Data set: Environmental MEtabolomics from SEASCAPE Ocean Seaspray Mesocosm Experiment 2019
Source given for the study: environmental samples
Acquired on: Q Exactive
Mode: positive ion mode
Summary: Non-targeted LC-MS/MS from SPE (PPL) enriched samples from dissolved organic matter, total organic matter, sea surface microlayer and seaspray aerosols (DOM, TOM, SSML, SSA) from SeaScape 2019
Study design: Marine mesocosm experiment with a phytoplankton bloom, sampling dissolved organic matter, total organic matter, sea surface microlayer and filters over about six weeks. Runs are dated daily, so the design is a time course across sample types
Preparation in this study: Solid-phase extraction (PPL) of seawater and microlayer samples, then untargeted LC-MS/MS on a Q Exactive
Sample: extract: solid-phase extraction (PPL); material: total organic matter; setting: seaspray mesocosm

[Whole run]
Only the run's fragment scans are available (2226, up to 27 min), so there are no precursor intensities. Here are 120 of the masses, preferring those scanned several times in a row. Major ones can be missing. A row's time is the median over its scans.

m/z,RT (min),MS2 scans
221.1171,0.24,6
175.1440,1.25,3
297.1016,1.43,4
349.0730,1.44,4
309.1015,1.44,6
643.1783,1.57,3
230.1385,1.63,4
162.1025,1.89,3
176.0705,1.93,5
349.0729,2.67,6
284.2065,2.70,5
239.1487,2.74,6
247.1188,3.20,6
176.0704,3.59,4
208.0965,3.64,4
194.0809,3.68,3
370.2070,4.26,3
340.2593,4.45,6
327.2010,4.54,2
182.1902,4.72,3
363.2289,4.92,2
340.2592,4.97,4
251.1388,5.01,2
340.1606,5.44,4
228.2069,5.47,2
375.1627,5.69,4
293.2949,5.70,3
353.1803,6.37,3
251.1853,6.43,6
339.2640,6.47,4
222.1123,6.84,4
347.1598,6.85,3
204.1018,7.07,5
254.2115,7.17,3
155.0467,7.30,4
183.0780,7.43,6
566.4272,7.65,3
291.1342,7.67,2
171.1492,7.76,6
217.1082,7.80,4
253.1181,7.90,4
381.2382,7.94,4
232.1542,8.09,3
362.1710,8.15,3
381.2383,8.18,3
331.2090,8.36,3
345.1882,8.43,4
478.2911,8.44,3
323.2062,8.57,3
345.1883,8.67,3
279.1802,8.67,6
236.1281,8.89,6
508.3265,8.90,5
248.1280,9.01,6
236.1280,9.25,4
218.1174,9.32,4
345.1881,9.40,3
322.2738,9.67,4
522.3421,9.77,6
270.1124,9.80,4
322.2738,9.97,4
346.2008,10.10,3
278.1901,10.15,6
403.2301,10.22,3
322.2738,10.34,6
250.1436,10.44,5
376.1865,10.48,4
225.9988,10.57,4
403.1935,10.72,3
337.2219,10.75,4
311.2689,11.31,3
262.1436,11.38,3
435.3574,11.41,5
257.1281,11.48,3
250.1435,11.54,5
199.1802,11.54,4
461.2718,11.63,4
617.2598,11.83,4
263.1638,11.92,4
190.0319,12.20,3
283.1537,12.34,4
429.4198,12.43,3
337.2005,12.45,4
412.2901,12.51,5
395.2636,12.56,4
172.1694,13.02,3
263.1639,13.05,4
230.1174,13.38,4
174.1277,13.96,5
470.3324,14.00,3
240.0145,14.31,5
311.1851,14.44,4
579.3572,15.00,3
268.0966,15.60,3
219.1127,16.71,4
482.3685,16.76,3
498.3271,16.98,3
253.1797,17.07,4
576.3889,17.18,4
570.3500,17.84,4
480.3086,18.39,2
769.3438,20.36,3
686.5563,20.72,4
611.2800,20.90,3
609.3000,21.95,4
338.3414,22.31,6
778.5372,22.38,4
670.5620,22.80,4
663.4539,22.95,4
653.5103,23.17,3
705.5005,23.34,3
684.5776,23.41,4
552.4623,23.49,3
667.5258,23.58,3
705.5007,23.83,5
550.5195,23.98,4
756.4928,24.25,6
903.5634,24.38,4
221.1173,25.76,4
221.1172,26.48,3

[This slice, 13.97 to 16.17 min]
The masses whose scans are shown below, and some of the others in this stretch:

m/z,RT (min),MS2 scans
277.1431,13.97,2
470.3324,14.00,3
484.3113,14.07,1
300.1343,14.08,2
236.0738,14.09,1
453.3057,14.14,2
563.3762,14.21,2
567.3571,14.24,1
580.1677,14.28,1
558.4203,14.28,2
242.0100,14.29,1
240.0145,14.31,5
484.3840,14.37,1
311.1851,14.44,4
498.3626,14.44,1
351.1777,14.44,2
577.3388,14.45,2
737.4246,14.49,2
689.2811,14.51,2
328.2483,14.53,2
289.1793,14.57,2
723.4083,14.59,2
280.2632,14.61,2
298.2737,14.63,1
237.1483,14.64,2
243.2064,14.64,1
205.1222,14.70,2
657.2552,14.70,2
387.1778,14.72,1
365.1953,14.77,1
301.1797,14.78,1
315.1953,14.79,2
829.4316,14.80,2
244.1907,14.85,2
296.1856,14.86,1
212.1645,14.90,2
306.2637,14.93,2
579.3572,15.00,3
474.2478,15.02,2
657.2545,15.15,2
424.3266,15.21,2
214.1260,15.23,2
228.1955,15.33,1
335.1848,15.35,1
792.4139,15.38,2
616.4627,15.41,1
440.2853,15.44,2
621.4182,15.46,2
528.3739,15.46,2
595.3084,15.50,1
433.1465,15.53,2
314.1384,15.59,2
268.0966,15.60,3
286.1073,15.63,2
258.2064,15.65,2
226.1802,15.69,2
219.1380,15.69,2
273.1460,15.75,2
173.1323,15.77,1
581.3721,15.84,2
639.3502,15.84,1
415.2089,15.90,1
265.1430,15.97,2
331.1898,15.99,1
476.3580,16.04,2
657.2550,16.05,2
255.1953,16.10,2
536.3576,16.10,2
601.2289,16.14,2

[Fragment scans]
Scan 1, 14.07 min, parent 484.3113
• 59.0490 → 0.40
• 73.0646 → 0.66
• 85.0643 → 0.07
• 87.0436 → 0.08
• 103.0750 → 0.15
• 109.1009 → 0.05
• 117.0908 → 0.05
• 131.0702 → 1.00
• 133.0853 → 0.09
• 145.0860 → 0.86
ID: Ion C22H46NO10+, likely [M+NH4]+ of C22H42O10; structure open.
Fragment ions:
59.0490 C3H7O+
73.0646 C4H9O+
85.0643 C5H9O+
87.0436 C4H7O2+
103.0750 C5H11O2+
109.1009 C8H13+
117.0908 C6H13O2+
131.0702 C6H11O3+
133.0853 C6H13O3+
145.0860 C7H13O3+

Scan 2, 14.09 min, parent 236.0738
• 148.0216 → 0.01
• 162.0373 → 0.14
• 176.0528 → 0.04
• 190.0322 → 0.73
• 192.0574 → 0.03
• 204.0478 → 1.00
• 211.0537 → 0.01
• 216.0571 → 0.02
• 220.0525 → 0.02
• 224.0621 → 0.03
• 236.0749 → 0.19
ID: Ion C12H14NO2S+, likely [M+H]+ of C12H13NO2S; structure open.
Fragment ions:
162.0373 C9H8NS+
190.0322 C10H8NOS+
204.0478 C11H10NOS+
236.0749 C12H14NO2S+ (precursor)

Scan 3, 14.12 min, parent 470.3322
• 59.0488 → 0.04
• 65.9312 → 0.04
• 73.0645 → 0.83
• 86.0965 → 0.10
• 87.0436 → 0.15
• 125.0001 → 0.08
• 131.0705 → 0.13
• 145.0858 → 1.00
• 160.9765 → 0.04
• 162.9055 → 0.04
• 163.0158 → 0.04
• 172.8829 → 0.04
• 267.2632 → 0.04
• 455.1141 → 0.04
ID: Ion C22H48NO9+, likely [M+NH4]+ of C22H44O9; structure open.
Fragment ions:
73.0645 C4H9O+
87.0436 C4H7O2+
131.0705 C6H11O3+
145.0858 C7H13O3+

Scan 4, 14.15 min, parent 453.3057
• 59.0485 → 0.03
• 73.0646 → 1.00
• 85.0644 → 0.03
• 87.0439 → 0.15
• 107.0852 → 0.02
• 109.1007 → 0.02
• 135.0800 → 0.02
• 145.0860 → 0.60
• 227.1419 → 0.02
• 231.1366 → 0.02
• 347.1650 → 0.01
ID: Best ion formula, uncertain: C22H45O9+. Another ion of the same compound would help confirm this.
Fragment ions:
73.0646 C4H9O+
87.0439 C4H7O2+
145.0860 C7H13O3+

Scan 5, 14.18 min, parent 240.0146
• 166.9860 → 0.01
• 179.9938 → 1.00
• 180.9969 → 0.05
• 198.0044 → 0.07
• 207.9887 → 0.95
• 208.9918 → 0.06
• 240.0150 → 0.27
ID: Likely methyl 2-(1,3-benzothiazol-2-ylsulfanyl)acetate, COC(=O)CSc1nc2ccccc2s1 (C10H9NO2S2, [M+H]+).
Fragment ions:
179.9938 C8H6NS2+ (piece *CSc1nc2ccccc2s1)
198.0044 C8H8NOS2+
207.9887 C9H6NOS2+
240.0150 C10H10NO2S2+ (precursor)
Chance of each structure for C10H9NO2S2 [M+H]+:
0.80 methyl 2-(1,3-benzothiazol-2-ylsulfanyl)acetate, COC(=O)CSc1nc2ccccc2s1
0.20 none of these

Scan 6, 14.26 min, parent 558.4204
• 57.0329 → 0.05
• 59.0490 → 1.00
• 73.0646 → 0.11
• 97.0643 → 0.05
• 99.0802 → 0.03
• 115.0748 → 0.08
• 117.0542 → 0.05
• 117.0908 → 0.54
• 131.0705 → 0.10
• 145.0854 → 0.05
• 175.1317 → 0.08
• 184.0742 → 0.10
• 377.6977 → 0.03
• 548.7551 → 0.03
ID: Likely PPG (9), CC(O)COC(C)COC(C)COC(C)COC(C)COC(C)COC(C)COC(C)COC(C)CO (C27H56O10, [M+NH4]+).
Fragment ions:
57.0329 C3H5O+
59.0490 C3H7O+
73.0646 C4H9O+
97.0643 C6H9O+
115.0748 C6H11O2+
117.0542 C5H9O3+
117.0908 C6H13O2+
131.0705 C6H11O3+
145.0854 C7H13O3+
Chance of each structure for C27H56O10 [M+NH4]+:
0.74 PPG (9), CC(O)COC(C)COC(C)COC(C)COC(C)COC(C)COC(C)COC(C)COC(C)CO
0.26 none of these

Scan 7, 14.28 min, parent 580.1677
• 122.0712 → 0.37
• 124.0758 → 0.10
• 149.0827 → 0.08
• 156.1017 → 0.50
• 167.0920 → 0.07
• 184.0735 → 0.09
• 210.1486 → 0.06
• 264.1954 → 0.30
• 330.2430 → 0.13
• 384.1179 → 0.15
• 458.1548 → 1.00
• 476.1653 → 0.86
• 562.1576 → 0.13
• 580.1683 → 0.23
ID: Neutral losses: H2O to 562.1576. Fragments with one fitting formula: 156.1017 C8H14NO2+, 124.0758 C7H10NO+, 122.0712 C6H8N3+.

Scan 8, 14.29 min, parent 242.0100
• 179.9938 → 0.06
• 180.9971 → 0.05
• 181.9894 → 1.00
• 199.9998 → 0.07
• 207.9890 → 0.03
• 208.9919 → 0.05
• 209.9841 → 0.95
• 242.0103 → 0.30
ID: Neutral losses: CH4O to 209.9841, C2H4O2 to 181.9894.

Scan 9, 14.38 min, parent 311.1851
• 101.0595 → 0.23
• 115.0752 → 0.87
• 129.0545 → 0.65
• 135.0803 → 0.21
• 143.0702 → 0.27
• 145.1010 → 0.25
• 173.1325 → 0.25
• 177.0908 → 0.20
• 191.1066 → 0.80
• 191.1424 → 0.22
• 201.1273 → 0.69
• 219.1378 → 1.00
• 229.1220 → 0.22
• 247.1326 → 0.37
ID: Ion C17H27O5+, likely [M+H]+ of C17H26O5; structure open.
Fragment ions:
101.0595 C5H9O2+
115.0752 C6H11O2+
129.0545 C6H9O3+
135.0803 C9H11O+
143.0702 C7H11O3+
145.1010 C11H13+
173.1325 C13H17+
177.0908 C11H13O2+
191.1066 C12H15O2+
191.1424 C13H19O+
201.1273 C14H17O+
219.1378 C14H19O2+
229.1220 C15H17O2+
247.1326 C15H19O3+

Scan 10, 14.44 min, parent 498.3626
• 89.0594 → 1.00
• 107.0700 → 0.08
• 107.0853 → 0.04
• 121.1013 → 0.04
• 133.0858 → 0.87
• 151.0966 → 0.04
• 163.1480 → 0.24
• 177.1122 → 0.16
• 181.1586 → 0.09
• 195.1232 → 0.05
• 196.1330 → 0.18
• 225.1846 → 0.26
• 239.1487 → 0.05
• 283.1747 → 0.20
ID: Ion C24H52NO9+, likely [M+NH4]+ of C24H48O9; structure open.
Fragment ions:
89.0594 C4H9O2+
107.0700 C4H11O3+
107.0853 C8H11+
121.1013 C9H13+
133.0858 C6H13O3+
151.0966 C6H15O4+
163.1480 C12H19+
177.1122 C8H17O4+
181.1586 C12H21O+
195.1232 C8H19O5+
196.1330 C11H18NO2+
225.1846 C14H25O2+
239.1487 C10H23O6+
283.1747 C12H27O7+

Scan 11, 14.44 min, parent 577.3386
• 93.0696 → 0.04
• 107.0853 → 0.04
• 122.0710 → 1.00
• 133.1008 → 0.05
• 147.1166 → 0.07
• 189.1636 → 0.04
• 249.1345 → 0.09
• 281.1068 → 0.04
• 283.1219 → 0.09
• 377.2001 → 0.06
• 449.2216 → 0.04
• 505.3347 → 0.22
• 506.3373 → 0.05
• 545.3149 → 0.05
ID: Fragments with one fitting formula: 147.1166 C11H15+, 122.0710 C6H8N3+.

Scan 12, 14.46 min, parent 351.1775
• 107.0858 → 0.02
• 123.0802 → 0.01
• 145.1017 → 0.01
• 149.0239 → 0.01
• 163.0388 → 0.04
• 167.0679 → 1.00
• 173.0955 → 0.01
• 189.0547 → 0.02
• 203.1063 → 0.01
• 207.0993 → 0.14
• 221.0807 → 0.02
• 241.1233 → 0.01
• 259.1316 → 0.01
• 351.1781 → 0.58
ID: Ion C17H28NaO6+, likely [M+Na]+ of C17H28O6; structure open.
Fragment ions:
163.0388 C9H7O3+
167.0679 C7H12NaO3+
207.0993 C10H16NaO3+
351.1781 C17H28NaO6+ (precursor)

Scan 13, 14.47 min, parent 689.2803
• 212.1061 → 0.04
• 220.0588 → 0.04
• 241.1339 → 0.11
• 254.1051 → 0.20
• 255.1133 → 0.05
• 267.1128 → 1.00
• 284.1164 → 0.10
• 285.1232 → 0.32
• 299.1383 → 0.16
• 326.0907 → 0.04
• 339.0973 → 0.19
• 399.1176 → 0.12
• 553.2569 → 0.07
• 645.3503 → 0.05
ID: Best ion formula, uncertain: C36H41N4O10+.
Fragment ions:
212.1061 C14H14NO+
241.1339 C15H17N2O+
254.1051 C15H14N2O2+•
255.1133 C15H15N2O2+
267.1128 C16H15N2O2+
285.1232 C16H17N2O3+
299.1383 C17H19N2O3+
339.0973 C18H15N2O5+
399.1176 C20H19N2O7+

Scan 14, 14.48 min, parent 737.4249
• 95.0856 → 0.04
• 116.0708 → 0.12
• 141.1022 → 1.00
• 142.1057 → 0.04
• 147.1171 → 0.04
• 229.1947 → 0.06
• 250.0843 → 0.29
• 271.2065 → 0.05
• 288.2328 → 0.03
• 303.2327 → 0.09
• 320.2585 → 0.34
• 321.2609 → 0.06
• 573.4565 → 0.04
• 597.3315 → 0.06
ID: Fragments with one fitting formula: 141.1022 C7H13N2O+, 116.0708 C5H10NO2+.

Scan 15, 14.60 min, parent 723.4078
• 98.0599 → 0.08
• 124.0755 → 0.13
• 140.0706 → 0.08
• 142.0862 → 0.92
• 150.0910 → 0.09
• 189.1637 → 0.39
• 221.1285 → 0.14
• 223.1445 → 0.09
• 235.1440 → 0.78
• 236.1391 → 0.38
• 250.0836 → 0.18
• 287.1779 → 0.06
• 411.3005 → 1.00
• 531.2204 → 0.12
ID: Fragments with one fitting formula: 150.0910 C9H12NO+, 142.0862 C7H12NO2+, 140.0706 C7H10NO2+, 124.0755 C7H10NO+, 98.0599 C5H8NO+.

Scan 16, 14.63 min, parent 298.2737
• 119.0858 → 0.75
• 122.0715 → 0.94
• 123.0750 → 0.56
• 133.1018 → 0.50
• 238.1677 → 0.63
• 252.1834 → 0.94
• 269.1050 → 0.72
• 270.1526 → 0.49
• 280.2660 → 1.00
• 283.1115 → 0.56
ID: Best ion formula, uncertain: C18H36NO2+.

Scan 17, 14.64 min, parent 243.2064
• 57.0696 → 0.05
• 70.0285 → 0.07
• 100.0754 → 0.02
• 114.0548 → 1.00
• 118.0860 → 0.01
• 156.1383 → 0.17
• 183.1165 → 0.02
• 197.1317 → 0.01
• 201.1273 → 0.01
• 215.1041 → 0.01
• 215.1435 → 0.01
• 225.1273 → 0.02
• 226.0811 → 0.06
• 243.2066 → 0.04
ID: [M+H]+ of C13H26N2O2; best candidate, uncertain: N,N-dibutylmorpholine-4-carboxamide, CCCCN(CCCC)C(=O)N1CCOCC1. Likely class: Oxazinanes.
Fragment ions:
57.0696 C4H9+
70.0285 C3H4NO+
114.0548 C5H8NO2+
156.1383 C9H18NO+
243.2066 C13H27N2O2+ (precursor)
Chance of each structure for C13H26N2O2 [M+H]+:
0.52 N,N-dibutylmorpholine-4-carboxamide, CCCCN(CCCC)C(=O)N1CCOCC1
0.48 none of these

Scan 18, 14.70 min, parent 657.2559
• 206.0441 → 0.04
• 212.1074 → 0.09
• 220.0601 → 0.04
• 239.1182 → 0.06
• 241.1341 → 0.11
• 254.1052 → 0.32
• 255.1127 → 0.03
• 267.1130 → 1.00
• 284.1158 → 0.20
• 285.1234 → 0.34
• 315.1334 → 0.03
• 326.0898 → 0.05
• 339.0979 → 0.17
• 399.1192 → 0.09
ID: Best ion formula, uncertain: C35H37N4O9+.
Fragment ions:
212.1074 C14H14NO+
239.1182 C15H15N2O+
241.1341 C15H17N2O+
254.1052 C15H14N2O2+•
267.1130 C16H15N2O2+
284.1158 C16H16N2O3+•
285.1234 C16H17N2O3+
339.0979 C18H15N2O5+
399.1192 C20H19N2O7+

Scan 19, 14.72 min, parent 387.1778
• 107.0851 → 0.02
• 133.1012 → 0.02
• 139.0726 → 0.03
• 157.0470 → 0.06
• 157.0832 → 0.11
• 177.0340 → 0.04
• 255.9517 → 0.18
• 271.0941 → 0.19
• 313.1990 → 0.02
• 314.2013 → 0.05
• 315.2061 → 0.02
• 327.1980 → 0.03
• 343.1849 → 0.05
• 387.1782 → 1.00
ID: Best ion formula, uncertain: C20H28NaO6+.
Fragment ions:
107.0851 C8H11+
133.1012 C10H13+
139.0726 C6H12NaO2+
157.0470 C5H10NaO4+
157.0832 C6H14NaO3+
271.0941 C14H16NaO4+
387.1782 C20H28NaO6+ (precursor)

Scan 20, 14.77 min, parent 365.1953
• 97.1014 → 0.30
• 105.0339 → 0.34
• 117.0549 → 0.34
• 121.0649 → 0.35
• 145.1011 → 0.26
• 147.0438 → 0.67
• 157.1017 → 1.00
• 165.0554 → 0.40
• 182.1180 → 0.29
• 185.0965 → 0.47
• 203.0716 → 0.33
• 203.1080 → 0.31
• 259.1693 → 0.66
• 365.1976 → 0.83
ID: Best ion formula, uncertain: C20H29O6+.
Fragment ions:
97.1014 C7H13+
105.0339 C7H5O+
117.0549 C5H9O3+
121.0649 C8H9O+
145.1011 C11H13+
147.0438 C9H7O2+
157.1017 C12H13+
165.0554 C9H9O3+
185.0965 C13H13O+
259.1693 C17H23O2+
365.1976 C20H29O6+ (precursor)
Chance of each structure for C20H28O6 [M+H]+:
0.14 Uprolide h, C=C1C(=O)OC2C(=O)C(C)CCCC(C)(OO)C=CCC3(C)OC3CC12
0.86 none of these

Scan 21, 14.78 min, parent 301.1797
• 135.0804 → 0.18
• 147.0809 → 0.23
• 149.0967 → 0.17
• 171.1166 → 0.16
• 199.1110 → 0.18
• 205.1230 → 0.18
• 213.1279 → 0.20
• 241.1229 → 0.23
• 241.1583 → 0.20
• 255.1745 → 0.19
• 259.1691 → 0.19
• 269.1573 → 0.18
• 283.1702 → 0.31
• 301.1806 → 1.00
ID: Composition C19H25O3+; not identified further.
Fragment ions:
135.0804 C9H11O+
147.0809 C10H11O+
149.0967 C10H13O+
171.1166 C13H15+
199.1110 C14H15O+
205.1230 C13H17O2+
213.1279 C15H17O+
241.1229 C16H17O2+
241.1583 C17H21O+
255.1745 C18H23O+
259.1691 C17H23O2+
301.1806 C19H25O3+ (precursor)
Chance of each structure:
0.06 CC(C=CC1(O)C(C)=C(C2CCC2)C(=O)CC1(C)C)=CC(=O)O as [M+H-H2O]+
0.04 CC1=CC2=CC(C)CC2C(=O)C2C(=O)CC(C)(C)C2CC1=O as [M+H]+
0.90 none of these

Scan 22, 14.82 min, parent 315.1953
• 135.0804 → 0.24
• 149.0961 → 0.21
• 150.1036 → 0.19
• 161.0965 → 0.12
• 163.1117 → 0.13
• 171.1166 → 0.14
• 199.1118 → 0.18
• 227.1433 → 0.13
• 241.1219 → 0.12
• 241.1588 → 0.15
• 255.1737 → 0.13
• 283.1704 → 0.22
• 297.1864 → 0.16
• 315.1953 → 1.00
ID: Composition C20H27O3+; not identified further.
Fragment ions:
135.0804 C9H11O+
149.0961 C10H13O+
150.1036 C10H14O+•
161.0965 C11H13O+
163.1117 C11H15O+
171.1166 C13H15+
199.1118 C14H15O+
227.1433 C16H19O+
241.1219 C16H17O2+
241.1588 C17H21O+
255.1737 C18H23O+
315.1953 C20H27O3+ (precursor)

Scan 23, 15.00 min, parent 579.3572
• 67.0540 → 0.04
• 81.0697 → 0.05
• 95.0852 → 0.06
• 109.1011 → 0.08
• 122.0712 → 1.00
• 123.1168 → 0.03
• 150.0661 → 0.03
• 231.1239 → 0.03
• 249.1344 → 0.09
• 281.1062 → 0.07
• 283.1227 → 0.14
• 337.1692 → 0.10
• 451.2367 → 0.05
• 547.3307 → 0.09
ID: Candidate ion formulas, none certain: C30H51N4O5S+, score 0.38. Fragments with one fitting formula: 122.0712 C6H8N3+, 109.1011 C8H13+, 95.0852 C7H11+, 81.0697 C6H9+.

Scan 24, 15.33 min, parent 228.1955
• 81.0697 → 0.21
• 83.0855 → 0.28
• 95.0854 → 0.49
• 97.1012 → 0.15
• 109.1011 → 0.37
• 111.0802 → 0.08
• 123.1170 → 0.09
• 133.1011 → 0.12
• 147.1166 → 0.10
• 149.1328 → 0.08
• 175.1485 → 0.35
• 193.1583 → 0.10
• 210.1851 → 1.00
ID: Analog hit: gabapentin | NCC1(CC(=O)O)CCCCC1 | [M+H]+ | delta +56.0626 | +C4H8. Ion C13H26NO2+, neutral C13H25NO2. Treat the relationship as a lead only.
Fragment ions:
81.0697 C6H9+
83.0855 C6H11+
95.0854 C7H11+
109.1011 C8H13+
111.0802 C7H11O+
123.1170 C9H15+
133.1011 C10H13+
147.1166 C11H15+
149.1328 C11H17+
175.1485 C13H19+
193.1583 C13H21O+
210.1851 C13H24NO+

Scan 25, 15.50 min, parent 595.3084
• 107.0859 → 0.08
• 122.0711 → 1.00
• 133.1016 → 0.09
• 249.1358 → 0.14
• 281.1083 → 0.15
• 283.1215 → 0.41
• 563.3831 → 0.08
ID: Ion C29H48NaO11+, likely [M+Na]+ of C29H48O11; structure open. Another ion of the same compound would help confirm this.
Fragment ions:
107.0859 C8H11+
133.1016 C10H13+

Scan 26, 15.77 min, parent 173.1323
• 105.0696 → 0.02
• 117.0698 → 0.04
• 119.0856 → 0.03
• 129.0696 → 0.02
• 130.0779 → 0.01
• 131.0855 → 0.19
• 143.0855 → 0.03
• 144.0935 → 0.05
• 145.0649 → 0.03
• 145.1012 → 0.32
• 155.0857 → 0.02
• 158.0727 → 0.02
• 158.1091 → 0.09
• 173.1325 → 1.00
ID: Composition C13H17+; not identified further.
Fragment ions:
105.0696 C8H9+
117.0698 C9H9+
119.0856 C9H11+
129.0696 C10H9+
131.0855 C10H11+
143.0855 C11H11+
144.0935 C11H12+•
145.1012 C11H13+
158.1091 C12H14+•
173.1325 C13H17+ (precursor)

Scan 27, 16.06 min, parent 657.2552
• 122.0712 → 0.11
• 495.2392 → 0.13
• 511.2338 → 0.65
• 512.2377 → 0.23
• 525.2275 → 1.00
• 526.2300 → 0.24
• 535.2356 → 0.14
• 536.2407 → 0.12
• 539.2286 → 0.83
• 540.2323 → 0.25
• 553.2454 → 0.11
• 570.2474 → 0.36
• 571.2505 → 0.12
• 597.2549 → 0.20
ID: Candidate ion formulas, none certain: C35H37N4O9+, score 0.09. Fragments with one fitting formula: 122.0712 C6H8N3+.

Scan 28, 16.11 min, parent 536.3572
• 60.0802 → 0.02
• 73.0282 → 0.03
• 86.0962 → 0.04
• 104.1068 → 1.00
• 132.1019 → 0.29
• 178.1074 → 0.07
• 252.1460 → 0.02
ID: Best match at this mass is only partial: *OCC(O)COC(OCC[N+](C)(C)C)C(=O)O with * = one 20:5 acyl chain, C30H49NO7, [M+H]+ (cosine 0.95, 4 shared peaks). Candidate ion formulas, none certain: C30H50NO7+, score 0.81. The first would be C30H49NO7 as [M+H]+. If C30H50NO7+: fragments: 178.1074 C7H16NO4+, 132.1019 C6H14NO2+, 104.1068 C5H14NO+.

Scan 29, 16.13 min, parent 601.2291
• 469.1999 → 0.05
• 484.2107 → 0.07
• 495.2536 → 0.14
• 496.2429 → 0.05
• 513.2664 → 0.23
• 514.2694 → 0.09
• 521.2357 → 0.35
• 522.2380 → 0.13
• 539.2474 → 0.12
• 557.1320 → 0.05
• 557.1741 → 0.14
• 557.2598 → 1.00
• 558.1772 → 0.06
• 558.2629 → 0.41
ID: Best ion formula, uncertain: C32H33N4O8+. This scan alone may not settle the call. Some main peaks are unassigned, so the spectrum may be mixed.

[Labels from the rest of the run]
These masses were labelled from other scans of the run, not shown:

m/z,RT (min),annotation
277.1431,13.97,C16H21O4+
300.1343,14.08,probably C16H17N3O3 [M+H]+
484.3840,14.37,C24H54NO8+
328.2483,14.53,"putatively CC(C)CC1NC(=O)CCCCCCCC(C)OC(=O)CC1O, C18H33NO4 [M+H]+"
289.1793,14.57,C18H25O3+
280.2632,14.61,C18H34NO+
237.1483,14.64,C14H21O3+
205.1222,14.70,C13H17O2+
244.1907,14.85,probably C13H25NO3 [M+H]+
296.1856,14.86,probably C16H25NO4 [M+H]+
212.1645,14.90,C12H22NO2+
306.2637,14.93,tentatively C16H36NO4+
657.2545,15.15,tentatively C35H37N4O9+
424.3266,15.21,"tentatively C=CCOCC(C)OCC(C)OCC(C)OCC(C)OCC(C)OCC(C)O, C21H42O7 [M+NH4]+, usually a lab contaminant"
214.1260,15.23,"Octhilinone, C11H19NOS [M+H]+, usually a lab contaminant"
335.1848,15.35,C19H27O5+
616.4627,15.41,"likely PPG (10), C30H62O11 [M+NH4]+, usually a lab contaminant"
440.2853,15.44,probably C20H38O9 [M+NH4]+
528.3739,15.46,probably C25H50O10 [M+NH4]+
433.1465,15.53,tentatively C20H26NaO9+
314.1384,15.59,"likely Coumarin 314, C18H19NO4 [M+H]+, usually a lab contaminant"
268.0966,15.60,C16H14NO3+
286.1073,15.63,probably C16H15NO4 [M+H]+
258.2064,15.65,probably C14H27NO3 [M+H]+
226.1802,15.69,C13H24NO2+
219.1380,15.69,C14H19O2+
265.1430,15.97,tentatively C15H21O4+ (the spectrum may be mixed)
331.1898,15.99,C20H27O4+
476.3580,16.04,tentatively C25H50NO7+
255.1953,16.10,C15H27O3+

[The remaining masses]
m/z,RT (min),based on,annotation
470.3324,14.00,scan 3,probably C22H44O9 [M+NH4]+
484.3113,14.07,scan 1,probably C22H42O10 [M+NH4]+
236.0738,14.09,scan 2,probably C12H13NO2S [M+H]+
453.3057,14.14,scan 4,tentatively C22H45O9+
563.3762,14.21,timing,"probably [M+Na]+ of the molecule that gives 558.4203 (likely PPG (9)), usually a lab contaminant"
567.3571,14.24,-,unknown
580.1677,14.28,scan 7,unknown
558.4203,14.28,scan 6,"likely PPG (9), C27H56O10 [M+NH4]+, usually a lab contaminant"
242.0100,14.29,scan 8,unknown
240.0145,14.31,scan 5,"likely methyl 2-(1,3-benzothiazol-2-ylsulfanyl)acetate, C10H9NO2S2 [M+H]+, usually a lab contaminant"
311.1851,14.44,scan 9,probably C17H26O5 [M+H]+
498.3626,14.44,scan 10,probably C24H48O9 [M+NH4]+
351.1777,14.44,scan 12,probably C17H28O6 [M+Na]+
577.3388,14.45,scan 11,unknown
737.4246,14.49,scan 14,unknown
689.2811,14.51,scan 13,tentatively C36H41N4O10+
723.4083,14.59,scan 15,unknown
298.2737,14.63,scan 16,tentatively C18H36NO2+
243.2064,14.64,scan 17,"tentatively N,N-dibutylmorpholine-4-carboxamide, C13H26N2O2 [M+H]+, usually a lab contaminant"
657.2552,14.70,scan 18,tentatively C35H37N4O9+
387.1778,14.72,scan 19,tentatively C20H28NaO6+
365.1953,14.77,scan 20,tentatively C20H29O6+
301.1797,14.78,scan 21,C19H25O3+
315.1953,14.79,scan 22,C20H27O3+
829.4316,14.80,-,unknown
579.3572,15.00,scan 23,unknown
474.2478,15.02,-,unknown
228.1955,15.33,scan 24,probably C13H25NO2 [M+H]+
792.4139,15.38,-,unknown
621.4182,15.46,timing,"probably [M+Na]+ of the molecule that gives 616.4627 (likely PPG (10)), usually a lab contaminant"
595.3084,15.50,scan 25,probably C29H48O11 [M+Na]+
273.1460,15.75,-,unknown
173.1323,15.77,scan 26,C13H17+
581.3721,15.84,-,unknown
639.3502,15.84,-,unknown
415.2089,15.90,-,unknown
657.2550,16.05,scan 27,unknown
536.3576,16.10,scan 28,unknown
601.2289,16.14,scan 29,tentatively C32H33N4O8+ (the spectrum may be mixed)

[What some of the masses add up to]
- At 14.28 min, 2 masses probably come from one molecule, likely PPG (9) (C27H56O10), usually a lab contaminant: 558.4203 [M+NH4]+ and 563.3762 [M+Na]+.
- At 15.41 min, 2 masses probably come from one molecule, likely PPG (10) (C30H62O11), usually a lab contaminant: 616.4627 [M+NH4]+ and 621.4182 [M+Na]+.